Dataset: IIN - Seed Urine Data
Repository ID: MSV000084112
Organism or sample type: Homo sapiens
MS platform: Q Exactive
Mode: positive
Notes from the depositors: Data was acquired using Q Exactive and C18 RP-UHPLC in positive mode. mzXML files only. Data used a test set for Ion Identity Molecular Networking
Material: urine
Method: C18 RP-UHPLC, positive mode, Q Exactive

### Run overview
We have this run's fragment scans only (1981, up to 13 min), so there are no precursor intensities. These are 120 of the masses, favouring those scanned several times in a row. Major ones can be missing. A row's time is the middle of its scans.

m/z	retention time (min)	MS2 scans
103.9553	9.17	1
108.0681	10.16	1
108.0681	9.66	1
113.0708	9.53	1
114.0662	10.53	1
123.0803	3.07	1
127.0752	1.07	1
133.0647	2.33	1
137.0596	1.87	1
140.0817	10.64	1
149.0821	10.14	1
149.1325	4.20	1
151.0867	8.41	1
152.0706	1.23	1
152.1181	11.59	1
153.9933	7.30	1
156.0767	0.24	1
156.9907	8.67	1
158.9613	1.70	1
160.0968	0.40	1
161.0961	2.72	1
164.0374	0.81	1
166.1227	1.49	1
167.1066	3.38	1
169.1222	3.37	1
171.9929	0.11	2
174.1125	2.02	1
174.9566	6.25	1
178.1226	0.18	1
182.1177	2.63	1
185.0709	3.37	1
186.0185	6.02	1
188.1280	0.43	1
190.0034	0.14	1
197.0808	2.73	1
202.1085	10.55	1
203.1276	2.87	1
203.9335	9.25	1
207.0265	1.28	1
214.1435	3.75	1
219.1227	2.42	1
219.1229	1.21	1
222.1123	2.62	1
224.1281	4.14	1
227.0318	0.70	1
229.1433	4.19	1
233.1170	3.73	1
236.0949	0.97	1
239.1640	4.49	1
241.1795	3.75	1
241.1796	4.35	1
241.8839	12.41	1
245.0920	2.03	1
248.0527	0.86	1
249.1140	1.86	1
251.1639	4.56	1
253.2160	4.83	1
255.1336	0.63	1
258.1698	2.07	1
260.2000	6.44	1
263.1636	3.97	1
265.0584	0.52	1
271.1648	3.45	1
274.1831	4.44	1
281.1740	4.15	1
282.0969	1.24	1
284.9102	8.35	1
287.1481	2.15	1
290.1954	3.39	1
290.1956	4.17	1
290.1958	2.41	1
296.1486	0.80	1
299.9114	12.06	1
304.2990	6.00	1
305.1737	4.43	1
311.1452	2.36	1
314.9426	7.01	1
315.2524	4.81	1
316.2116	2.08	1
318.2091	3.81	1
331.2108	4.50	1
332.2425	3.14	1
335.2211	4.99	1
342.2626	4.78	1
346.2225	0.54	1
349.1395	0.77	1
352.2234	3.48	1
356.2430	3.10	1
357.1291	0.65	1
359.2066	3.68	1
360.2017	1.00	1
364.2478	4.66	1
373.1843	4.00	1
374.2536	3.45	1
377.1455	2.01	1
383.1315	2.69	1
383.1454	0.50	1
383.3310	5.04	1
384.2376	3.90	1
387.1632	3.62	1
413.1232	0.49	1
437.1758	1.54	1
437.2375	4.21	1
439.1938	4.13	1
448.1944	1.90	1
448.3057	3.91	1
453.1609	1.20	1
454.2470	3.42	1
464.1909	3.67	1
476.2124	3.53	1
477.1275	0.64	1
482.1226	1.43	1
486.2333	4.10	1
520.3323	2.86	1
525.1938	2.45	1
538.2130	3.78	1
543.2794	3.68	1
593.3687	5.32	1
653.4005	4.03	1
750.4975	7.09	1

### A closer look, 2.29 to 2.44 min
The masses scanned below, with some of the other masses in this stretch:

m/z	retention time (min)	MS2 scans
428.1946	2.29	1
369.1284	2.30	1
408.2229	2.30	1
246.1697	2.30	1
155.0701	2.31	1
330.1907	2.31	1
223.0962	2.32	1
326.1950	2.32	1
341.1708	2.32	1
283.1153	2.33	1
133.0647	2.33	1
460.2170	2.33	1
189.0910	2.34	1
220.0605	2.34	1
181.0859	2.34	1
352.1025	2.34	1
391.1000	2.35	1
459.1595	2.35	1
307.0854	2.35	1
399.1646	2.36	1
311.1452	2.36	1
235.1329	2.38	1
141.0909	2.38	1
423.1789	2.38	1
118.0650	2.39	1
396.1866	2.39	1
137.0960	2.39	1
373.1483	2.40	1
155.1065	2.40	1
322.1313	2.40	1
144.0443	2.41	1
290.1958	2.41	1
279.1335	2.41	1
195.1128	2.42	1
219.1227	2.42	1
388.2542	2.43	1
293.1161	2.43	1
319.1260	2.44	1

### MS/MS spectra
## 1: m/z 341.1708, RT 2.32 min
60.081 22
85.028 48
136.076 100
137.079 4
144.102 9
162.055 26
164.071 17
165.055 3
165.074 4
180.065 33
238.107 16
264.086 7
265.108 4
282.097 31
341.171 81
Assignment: Tentative composition C16H25N2O6+.
Assigned peaks: m/z 60.081 C3H10N+ | m/z 85.028 C4H5O2+ | m/z 136.076 C8H10NO+ | m/z 144.102 C7H14NO2+ (C9H11NO4 lost) | m/z 162.055 C9H8NO2+ (C7H17NO4 lost) | m/z 164.071 C9H10NO2+ (C7H15NO4 lost) | m/z 180.065 C9H10NO3+ (C7H15NO3 lost) | m/z 238.107 C12H16NO4+ (C4H9NO2 lost) | m/z 264.086 C13H14NO5+ | m/z 265.108 C14H17O5+ (C2H8N2O lost) | m/z 282.097 C13H16NO6+ (C3H9N lost) | m/z 341.171 precursor

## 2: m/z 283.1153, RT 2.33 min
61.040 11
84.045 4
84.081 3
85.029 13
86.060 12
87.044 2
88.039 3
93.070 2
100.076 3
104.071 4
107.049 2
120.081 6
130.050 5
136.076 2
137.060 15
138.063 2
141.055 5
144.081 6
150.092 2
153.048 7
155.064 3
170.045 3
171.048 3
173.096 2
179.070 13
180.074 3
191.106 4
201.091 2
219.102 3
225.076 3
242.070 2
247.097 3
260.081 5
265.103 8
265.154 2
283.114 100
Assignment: By mass alone: 150.092 C9H12NO+, 144.081 C10H10N+, 141.055 C7H9O3+, 136.076 C8H10NO+, 130.050 C5H8NO3+, 120.081 C8H10N+, 107.049 C7H7O+, 104.071 C4H10NO2+, 100.076 C5H10NO+, 93.070 C7H9+, 88.039 C3H6NO2+, 87.044 C4H7O2+, 86.060 C4H8NO+, 85.029 C4H5O2+, 84.081 C5H10N+, 84.045 C4H6NO+. Possible markers: 120.081 (phenylalanine immonium), 84.081 (lysine or pipecolate immonium), 84.045 (glutamate or glutamine fragment). No confident formula. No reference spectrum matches.

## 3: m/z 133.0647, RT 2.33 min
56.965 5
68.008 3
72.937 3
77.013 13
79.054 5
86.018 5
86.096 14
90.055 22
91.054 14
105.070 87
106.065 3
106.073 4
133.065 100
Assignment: Precursor loses CO to 105.070, C2H2O to 91.054. By mass alone: 105.070 C8H9+, 91.054 C7H7+, 86.096 C5H12N+, 79.054 C6H7+. Possible markers: 91.054 (benzyl or tropylium), 86.096 (leucine or isoleucine immonium). No confident formula. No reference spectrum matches.

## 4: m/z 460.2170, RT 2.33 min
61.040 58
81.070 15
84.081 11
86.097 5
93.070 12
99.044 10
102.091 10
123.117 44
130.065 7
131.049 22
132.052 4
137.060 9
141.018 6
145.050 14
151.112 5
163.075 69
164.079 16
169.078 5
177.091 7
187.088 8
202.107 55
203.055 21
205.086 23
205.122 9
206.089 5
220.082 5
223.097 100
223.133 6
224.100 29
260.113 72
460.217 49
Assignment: By mass alone: 151.112 C10H15O+, 145.050 C6H9O4+, 141.018 C6H5O4+, 130.065 C9H8N+, 123.117 C9H15+, 102.091 C5H12NO+, 99.044 C5H7O2+, 93.070 C7H9+, 84.081 C5H10N+, 81.070 C6H9+. No confident formula. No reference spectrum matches.

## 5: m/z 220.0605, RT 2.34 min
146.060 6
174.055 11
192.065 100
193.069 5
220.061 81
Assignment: Tentatively 4-hydroxy-8-methoxyquinoline-2-carboxylic acid, COc1cccc2c(O)cc(C(=O)O)nc12 (C11H9NO4, [M+H]+). Class: Quinolines and derivatives.
Assigned peaks: m/z 146.060 C9H8NO+ (C2H2O3 lost) | m/z 174.055 C10H8NO2+ (CH2O2 lost) | m/z 192.065 C10H10NO3+ (CO lost) | m/z 220.061 precursor
Structure candidates for C11H9NO4 [M+H]+, most likely first: 4-hydroxy-8-methoxyquinoline-2-carboxylic acid, COc1cccc2c(O)cc(C(=O)O)nc12: 56% | other: 44%

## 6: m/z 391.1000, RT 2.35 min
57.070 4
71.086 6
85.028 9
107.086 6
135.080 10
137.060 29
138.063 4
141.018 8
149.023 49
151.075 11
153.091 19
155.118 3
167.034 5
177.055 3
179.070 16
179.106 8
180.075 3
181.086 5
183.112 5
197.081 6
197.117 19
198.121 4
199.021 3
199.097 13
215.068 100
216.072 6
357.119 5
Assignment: C17H20NaO9+; most likely C17H20O9 as [M+Na]+. No structure assigned.
Assigned peaks: m/z 57.070 C4H9+ | m/z 71.086 C5H11+ | m/z 85.028 C4H5O2+ | m/z 107.086 C8H11+ | m/z 135.080 C9H11O+ | m/z 137.060 C8H9O2+ | m/z 141.018 C6H5O4+ | m/z 149.023 C8H5O3+ | m/z 151.075 C9H11O2+ | m/z 153.091 C9H13O2+ | m/z 167.034 C8H7O4+ | m/z 179.070 C10H11O3+ | m/z 179.106 C11H15O2+ | m/z 181.086 C10H13O3+ | m/z 197.081 C10H13O4+ (C7H7NaO5 lost) | m/z 197.117 C11H17O3+ (C6H3NaO6 lost) | m/z 199.097 C10H15O4+ (C7H5NaO5 lost) | m/z 215.068 C11H12NaO3+ (C6H8O6 lost)

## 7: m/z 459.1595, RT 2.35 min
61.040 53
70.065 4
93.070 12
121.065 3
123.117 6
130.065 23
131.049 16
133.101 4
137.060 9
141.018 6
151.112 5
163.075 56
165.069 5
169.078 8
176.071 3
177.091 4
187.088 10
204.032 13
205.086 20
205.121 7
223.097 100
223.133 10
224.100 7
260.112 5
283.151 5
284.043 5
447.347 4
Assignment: By mass alone: 141.018 C6H5O4+, 130.065 C9H8N+, 123.117 C9H15+, 93.070 C7H9+. Possible markers: 130.065 (indole methylene). No confident formula. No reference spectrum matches.

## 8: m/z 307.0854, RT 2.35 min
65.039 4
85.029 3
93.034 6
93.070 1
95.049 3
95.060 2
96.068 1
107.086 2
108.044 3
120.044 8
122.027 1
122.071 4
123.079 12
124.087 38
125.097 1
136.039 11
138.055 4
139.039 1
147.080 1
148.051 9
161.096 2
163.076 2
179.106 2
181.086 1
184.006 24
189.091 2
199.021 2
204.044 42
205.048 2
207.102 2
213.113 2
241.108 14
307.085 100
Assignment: [M+H]+ of C13H14N4O3S, probably Cc1cc(C)nc(NS(=O)(=O)c2ccc(NC=O)cc2)n1. Class: Benzene and substituted derivatives.
Assigned peaks: m/z 65.039 C5H5+ | m/z 85.029 C4H5O2+ | m/z 93.034 C6H5O+ | m/z 95.049 C6H7O+ | m/z 107.086 C8H11+ (C5H4N4O3S lost) | m/z 108.044 C6H6NO+ (C7H9N3O2S lost) | m/z 120.044 C7H6NO+ (*c1ccc(NC=O)cc1) | m/z 122.071 C6H8N3+ (*Nc1nc(C)cc(C)n1) | m/z 123.079 C6H9N3+• | m/z 124.087 C6H10N3+ (*Nc1nc(C)cc(C)n1) | m/z 136.039 C7H6NO2+ (C6H9N3OS lost) | m/z 138.055 C7H8NO2+ (C6H7N3OS lost) | m/z 148.051 C7H6N3O+ (C6H9NO2S lost) | m/z 161.096 C11H13O+ (C2H2N4O2S lost) | m/z 184.006 C7H6NO3S+ (*S(=O)(=O)c1ccc(NC=O)cc1) | m/z 204.044 C6H10N3O3S+ (C7H5N lost) | m/z 213.113 C12H13N4+ (CH2O3S lost) | m/z 241.108 C13H13N4O+ (H2O2S lost) | m/z 307.085 precursor
Structure candidates for C13H14N4O3S [M+H]+, most likely first: Cc1cc(C)nc(NS(=O)(=O)c2ccc(NC=O)cc2)n1: 72% | other: 28%

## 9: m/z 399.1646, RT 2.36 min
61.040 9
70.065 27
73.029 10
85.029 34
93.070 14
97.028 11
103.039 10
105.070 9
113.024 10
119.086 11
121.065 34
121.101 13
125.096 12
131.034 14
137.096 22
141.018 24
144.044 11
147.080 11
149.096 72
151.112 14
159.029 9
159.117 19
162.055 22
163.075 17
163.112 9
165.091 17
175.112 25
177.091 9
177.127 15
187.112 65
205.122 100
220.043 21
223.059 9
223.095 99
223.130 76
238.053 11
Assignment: By mass alone: 163.112 C11H15O+, 159.117 C12H15+, 151.112 C10H15O+, 149.096 C10H13O+, 137.096 C9H13O+, 131.034 C5H7O4+, 125.096 C8H13O+, 121.101 C9H13+, 121.065 C8H9O+, 119.086 C9H11+, 113.024 C5H5O3+, 105.070 C8H9+, 103.039 C4H7O3+, 97.028 C5H5O2+, 93.070 C7H9+, 85.029 C4H5O2+, 73.029 C3H5O2+, 70.065 C4H8N+. Possible markers: 70.065 (proline immonium). No confident formula. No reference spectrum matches.

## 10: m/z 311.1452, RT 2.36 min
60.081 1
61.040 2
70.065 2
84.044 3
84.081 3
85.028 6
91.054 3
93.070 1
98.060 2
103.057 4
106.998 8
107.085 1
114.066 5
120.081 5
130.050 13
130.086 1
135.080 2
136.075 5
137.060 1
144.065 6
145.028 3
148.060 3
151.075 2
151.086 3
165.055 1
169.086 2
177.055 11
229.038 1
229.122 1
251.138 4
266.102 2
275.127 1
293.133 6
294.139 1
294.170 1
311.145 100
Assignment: Tentatively NC(=O)CCC(NCC(O)C(O)C(O)C(O)CO)C(=O)O (C11H22N2O8, [M+H]+).
Assigned peaks: m/z 60.081 C3H10N+ | m/z 70.065 C4H8N+ | m/z 84.044 C4H6NO+ | m/z 84.081 C5H10N+ | m/z 85.028 C4H5O2+ | m/z 91.054 C7H7+ | m/z 93.070 C7H9+ | m/z 98.060 C5H8NO+ | m/z 106.998 C2H3O5+ | m/z 107.085 C8H11+ | m/z 120.081 C8H10N+ | m/z 130.050 C5H8NO3+ (C6H15NO5 lost) | m/z 130.086 C6H12NO2+ (C5H11NO6 lost) | m/z 135.080 C9H11O+ | m/z 136.075 C8H10NO+ | m/z 137.060 C8H9O2+ | m/z 144.065 C6H10NO3+ (C5H13NO5 lost) | m/z 145.028 C9H5O2+ | m/z 148.060 C5H10NO4+ (C6H13NO4 lost) | m/z 151.075 C9H11O2+ | m/z 151.086 C8H11N2O+ | m/z 165.055 C9H9O3+ | m/z 169.086 C9H13O3+ | m/z 177.055 C10H9O3+ | m/z 311.145 precursor
Structure candidates for C11H22N2O8 [M+H]+, most likely first: NC(=O)CCC(NCC(O)C(O)C(O)C(O)CO)C(=O)O: 52% | other: 48%

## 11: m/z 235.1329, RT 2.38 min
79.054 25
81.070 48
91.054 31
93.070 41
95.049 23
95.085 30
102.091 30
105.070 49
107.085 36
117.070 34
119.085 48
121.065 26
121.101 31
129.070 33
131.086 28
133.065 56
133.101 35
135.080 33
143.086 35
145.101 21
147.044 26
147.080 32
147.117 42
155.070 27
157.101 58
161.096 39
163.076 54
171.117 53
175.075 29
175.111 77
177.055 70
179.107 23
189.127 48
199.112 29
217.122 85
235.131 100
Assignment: Precursor loses H2O to 217.122, CH2O2 to 189.127, C2H4O2 to 175.111, CH2O2 + H2O to 171.117. By mass alone: 171.117 C13H15+, 157.101 C12H13+, 155.070 C8H11O3+, 147.117 C11H15+, 145.101 C11H13+, 143.086 C11H11+, 135.080 C9H11O+, 133.101 C10H13+, 131.086 C10H11+, 129.070 C10H9+, 121.101 C9H13+, 121.065 C8H9O+, 119.085 C9H11+, 117.070 C9H9+, 107.085 C8H11+, 105.070 C8H9+, 102.091 C5H12NO+, 95.085 C7H11+, 95.049 C6H7O+, 93.070 C7H9+, 91.054 C7H7+, 81.070 C6H9+, 79.054 C6H7+. Possible markers: 91.054 (benzyl or tropylium). No confident formula. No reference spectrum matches.

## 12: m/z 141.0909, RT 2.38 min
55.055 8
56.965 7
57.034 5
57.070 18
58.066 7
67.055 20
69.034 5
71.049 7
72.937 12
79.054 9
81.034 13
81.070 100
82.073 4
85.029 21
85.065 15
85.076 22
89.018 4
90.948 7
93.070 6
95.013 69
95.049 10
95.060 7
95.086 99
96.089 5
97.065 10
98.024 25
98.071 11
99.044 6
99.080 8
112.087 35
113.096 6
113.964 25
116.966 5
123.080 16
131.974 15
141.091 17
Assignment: Ion formula C8H13O2+; adduct and structure open.
Assigned peaks: m/z 55.055 C4H7+ (C4H6O2 lost) | m/z 57.034 C3H5O+ (C5H8O lost) | m/z 57.070 C4H9+ (C4H4O2 lost) | m/z 67.055 C5H7+ (C3H6O2 lost) | m/z 69.034 C4H5O+ (C4H8O lost) | m/z 71.049 C4H7O+ (C4H6O lost) | m/z 79.054 C6H7+ (C2H6O2 lost) | m/z 81.034 C5H5O+ (C3H8O lost) | m/z 81.070 C6H9+ (C2H4O2 lost) | m/z 85.029 C4H5O2+ (C4H8 lost) | m/z 85.065 C5H9O+ (C3H4O lost) | m/z 93.070 C7H9+ (CH4O2 lost) | m/z 95.049 C6H7O+ (C2H6O lost) | m/z 95.086 C7H11+ (CH2O2 lost) | m/z 97.065 C6H9O+ (C2H4O lost) | m/z 99.044 C5H7O2+ (C3H6 lost) | m/z 99.080 C6H11O+ (C2H2O lost) | m/z 113.096 C7H13O+ (CO lost) | m/z 123.080 C8H11O+ (H2O lost) | m/z 141.091 precursor

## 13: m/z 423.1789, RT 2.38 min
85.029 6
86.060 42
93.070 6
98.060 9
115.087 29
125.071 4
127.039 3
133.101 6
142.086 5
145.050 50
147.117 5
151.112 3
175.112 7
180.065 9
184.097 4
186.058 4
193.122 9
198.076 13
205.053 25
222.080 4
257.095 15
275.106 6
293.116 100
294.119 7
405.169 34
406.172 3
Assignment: Tentatively CC(C)(CO)C(O)C(=O)NCCC(=O)NCCSC(=O)CC(O)CCC(=O)O (C17H30N2O8S, [M+H]+).
Assigned peaks: m/z 85.029 C4H5O2+ | m/z 86.060 C4H8NO+ | m/z 93.070 C7H9+ | m/z 98.060 C5H8NO+ | m/z 115.087 C5H11N2O+ | m/z 125.071 C6H9N2O+ | m/z 133.101 C10H13+ | m/z 142.086 C7H12NO2+ | m/z 145.050 C6H9O4+ | m/z 147.117 C11H15+ | m/z 175.112 C12H15O+ | m/z 180.065 C9H10NO3+ | m/z 186.058 C8H12NO2S+ | m/z 193.122 C12H17O2+ | m/z 198.076 C9H12NO4+ | m/z 205.053 C8H13O4S+ | m/z 257.095 C11H17N2O3S+ (C6H14O5 lost) | m/z 275.106 C11H19N2O4S+ (C6H12O4 lost) | m/z 293.116 C11H21N2O5S+ (C6H10O3 lost) | m/z 405.169 C17H29N2O7S+ (H2O lost)
Structure candidates for C17H30N2O8S [M+H]+, most likely first: CC(C)(CO)C(O)C(=O)NCCC(=O)NCCSC(=O)CC(O)CCC(=O)O: 66% | other: 34%

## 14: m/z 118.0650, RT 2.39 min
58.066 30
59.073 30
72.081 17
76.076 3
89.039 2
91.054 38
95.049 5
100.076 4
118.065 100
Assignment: Ion formula C8H8N+; adduct and structure open. This scan alone may not settle the call.

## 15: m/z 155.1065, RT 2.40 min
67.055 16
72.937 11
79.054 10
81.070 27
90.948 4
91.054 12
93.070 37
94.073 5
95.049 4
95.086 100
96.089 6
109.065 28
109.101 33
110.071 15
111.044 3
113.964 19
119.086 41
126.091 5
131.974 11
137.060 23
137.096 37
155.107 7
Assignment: Ion formula C9H15O2+; adduct and structure open. Class: Lactones.
Assigned peaks: m/z 67.055 C5H7+ (C4H8O2 lost) | m/z 79.054 C6H7+ (C3H8O2 lost) | m/z 81.070 C6H9+ (C3H6O2 lost) | m/z 91.054 C7H7+ | m/z 93.070 C7H9+ (C2H6O2 lost) | m/z 95.086 C7H11+ (C2H4O2 lost) | m/z 109.065 C7H9O+ (C2H6O lost) | m/z 109.101 C8H13+ (CH2O2 lost) | m/z 119.086 C9H11+ (2 H2O lost) | m/z 137.096 C9H13O+ (H2O lost) | m/z 155.107 precursor
Structure candidates for C9H14O2 [M+H]+, most likely first: Octahydrocoumarin, trans-(-)-, O=C1CCC2CCCCC2O1: 10% | Godecke, O=C1CC2(CCCCC2)CO1: 4% | other: 86%

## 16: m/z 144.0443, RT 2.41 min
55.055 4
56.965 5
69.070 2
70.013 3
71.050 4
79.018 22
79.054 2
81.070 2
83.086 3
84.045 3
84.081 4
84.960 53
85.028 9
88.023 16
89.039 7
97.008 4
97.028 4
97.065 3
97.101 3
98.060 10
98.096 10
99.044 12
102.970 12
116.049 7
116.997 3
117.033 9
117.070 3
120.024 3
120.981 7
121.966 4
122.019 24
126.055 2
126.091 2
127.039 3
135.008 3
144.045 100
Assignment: Tentative composition C9H6NO+.

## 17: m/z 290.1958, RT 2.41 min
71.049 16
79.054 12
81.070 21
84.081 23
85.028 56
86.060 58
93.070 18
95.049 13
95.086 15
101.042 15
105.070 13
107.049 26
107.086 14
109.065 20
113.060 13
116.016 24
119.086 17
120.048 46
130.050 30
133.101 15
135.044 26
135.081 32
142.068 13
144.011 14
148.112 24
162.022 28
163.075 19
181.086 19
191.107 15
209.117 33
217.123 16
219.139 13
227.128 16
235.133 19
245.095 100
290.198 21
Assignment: Tentative composition C14H28NO5+. This scan alone may not settle the call.
Assigned peaks: m/z 71.049 C4H7O+ | m/z 79.054 C6H7+ | m/z 81.070 C6H9+ | m/z 84.081 C5H10N+ | m/z 85.028 C4H5O2+ | m/z 86.060 C4H8NO+ | m/z 93.070 C7H9+ | m/z 95.049 C6H7O+ | m/z 95.086 C7H11+ (C7H17NO5 lost) | m/z 105.070 C8H9+ | m/z 107.049 C7H7O+ | m/z 107.086 C8H11+ | m/z 109.065 C7H9O+ | m/z 113.060 C6H9O2+ (C8H19NO3 lost) | m/z 119.086 C9H11+ | m/z 130.050 C5H8NO3+ (C9H20O2 lost) | m/z 133.101 C10H13+ | m/z 135.044 C8H7O2+ | m/z 135.081 C9H11O+ | m/z 148.112 C10H14N+ | m/z 191.107 C12H15O2+ | m/z 209.117 C12H17O3+ | m/z 219.139 C14H19O2+ | m/z 227.128 C12H19O4+ | m/z 290.198 precursor

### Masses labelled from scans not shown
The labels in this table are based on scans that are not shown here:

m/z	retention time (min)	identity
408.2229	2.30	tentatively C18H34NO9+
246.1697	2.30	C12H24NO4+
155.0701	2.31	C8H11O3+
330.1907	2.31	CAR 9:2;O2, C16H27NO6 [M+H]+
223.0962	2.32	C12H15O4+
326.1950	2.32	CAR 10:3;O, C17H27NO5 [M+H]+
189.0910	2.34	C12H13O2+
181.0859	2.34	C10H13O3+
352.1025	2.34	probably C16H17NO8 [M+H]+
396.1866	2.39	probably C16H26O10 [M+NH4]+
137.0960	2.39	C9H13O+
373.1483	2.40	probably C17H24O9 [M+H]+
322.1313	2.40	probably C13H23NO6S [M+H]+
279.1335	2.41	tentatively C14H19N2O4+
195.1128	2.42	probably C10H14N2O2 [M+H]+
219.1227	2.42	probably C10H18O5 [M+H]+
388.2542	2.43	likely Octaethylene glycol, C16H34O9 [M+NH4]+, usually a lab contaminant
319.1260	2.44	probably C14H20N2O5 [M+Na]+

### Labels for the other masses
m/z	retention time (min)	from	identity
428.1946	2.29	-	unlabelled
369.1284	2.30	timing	probably [M+NH4]+ of the molecule that gives 352.1025 (C16H17NO8)
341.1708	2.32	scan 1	tentatively C16H25N2O6+
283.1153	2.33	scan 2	unlabelled
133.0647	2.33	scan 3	unlabelled
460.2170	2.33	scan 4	unlabelled
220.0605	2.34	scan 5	tentatively 4-hydroxy-8-methoxyquinoline-2-carboxylic acid, C11H9NO4 [M+H]+
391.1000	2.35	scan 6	probably C17H20O9 [M+Na]+
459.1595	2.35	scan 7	unlabelled
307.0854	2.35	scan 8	likely Cc1cc(C)nc(NS(=O)(=O)c2ccc(NC=O)cc2)n1, C13H14N4O3S [M+H]+
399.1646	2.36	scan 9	unlabelled
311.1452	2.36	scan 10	tentatively NC(=O)CCC(NCC(O)C(O)C(O)C(O)CO)C(=O)O, C11H22N2O8 [M+H]+
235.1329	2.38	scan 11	unlabelled
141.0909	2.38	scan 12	C8H13O2+
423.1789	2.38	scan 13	tentatively CC(C)(CO)C(O)C(=O)NCCC(=O)NCCSC(=O)CC(O)CCC(=O)O, C17H30N2O8S [M+H]+
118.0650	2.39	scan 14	probably C8H8N+
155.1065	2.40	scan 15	C9H15O2+
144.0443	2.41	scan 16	tentatively C9H6NO+
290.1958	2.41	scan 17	tentatively C14H28NO5+
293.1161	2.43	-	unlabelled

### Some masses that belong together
- At 2.34 min, 2 masses probably come from one molecule, C16H17NO8: 352.1025 [M+H]+ and 369.1284 [M+NH4]+.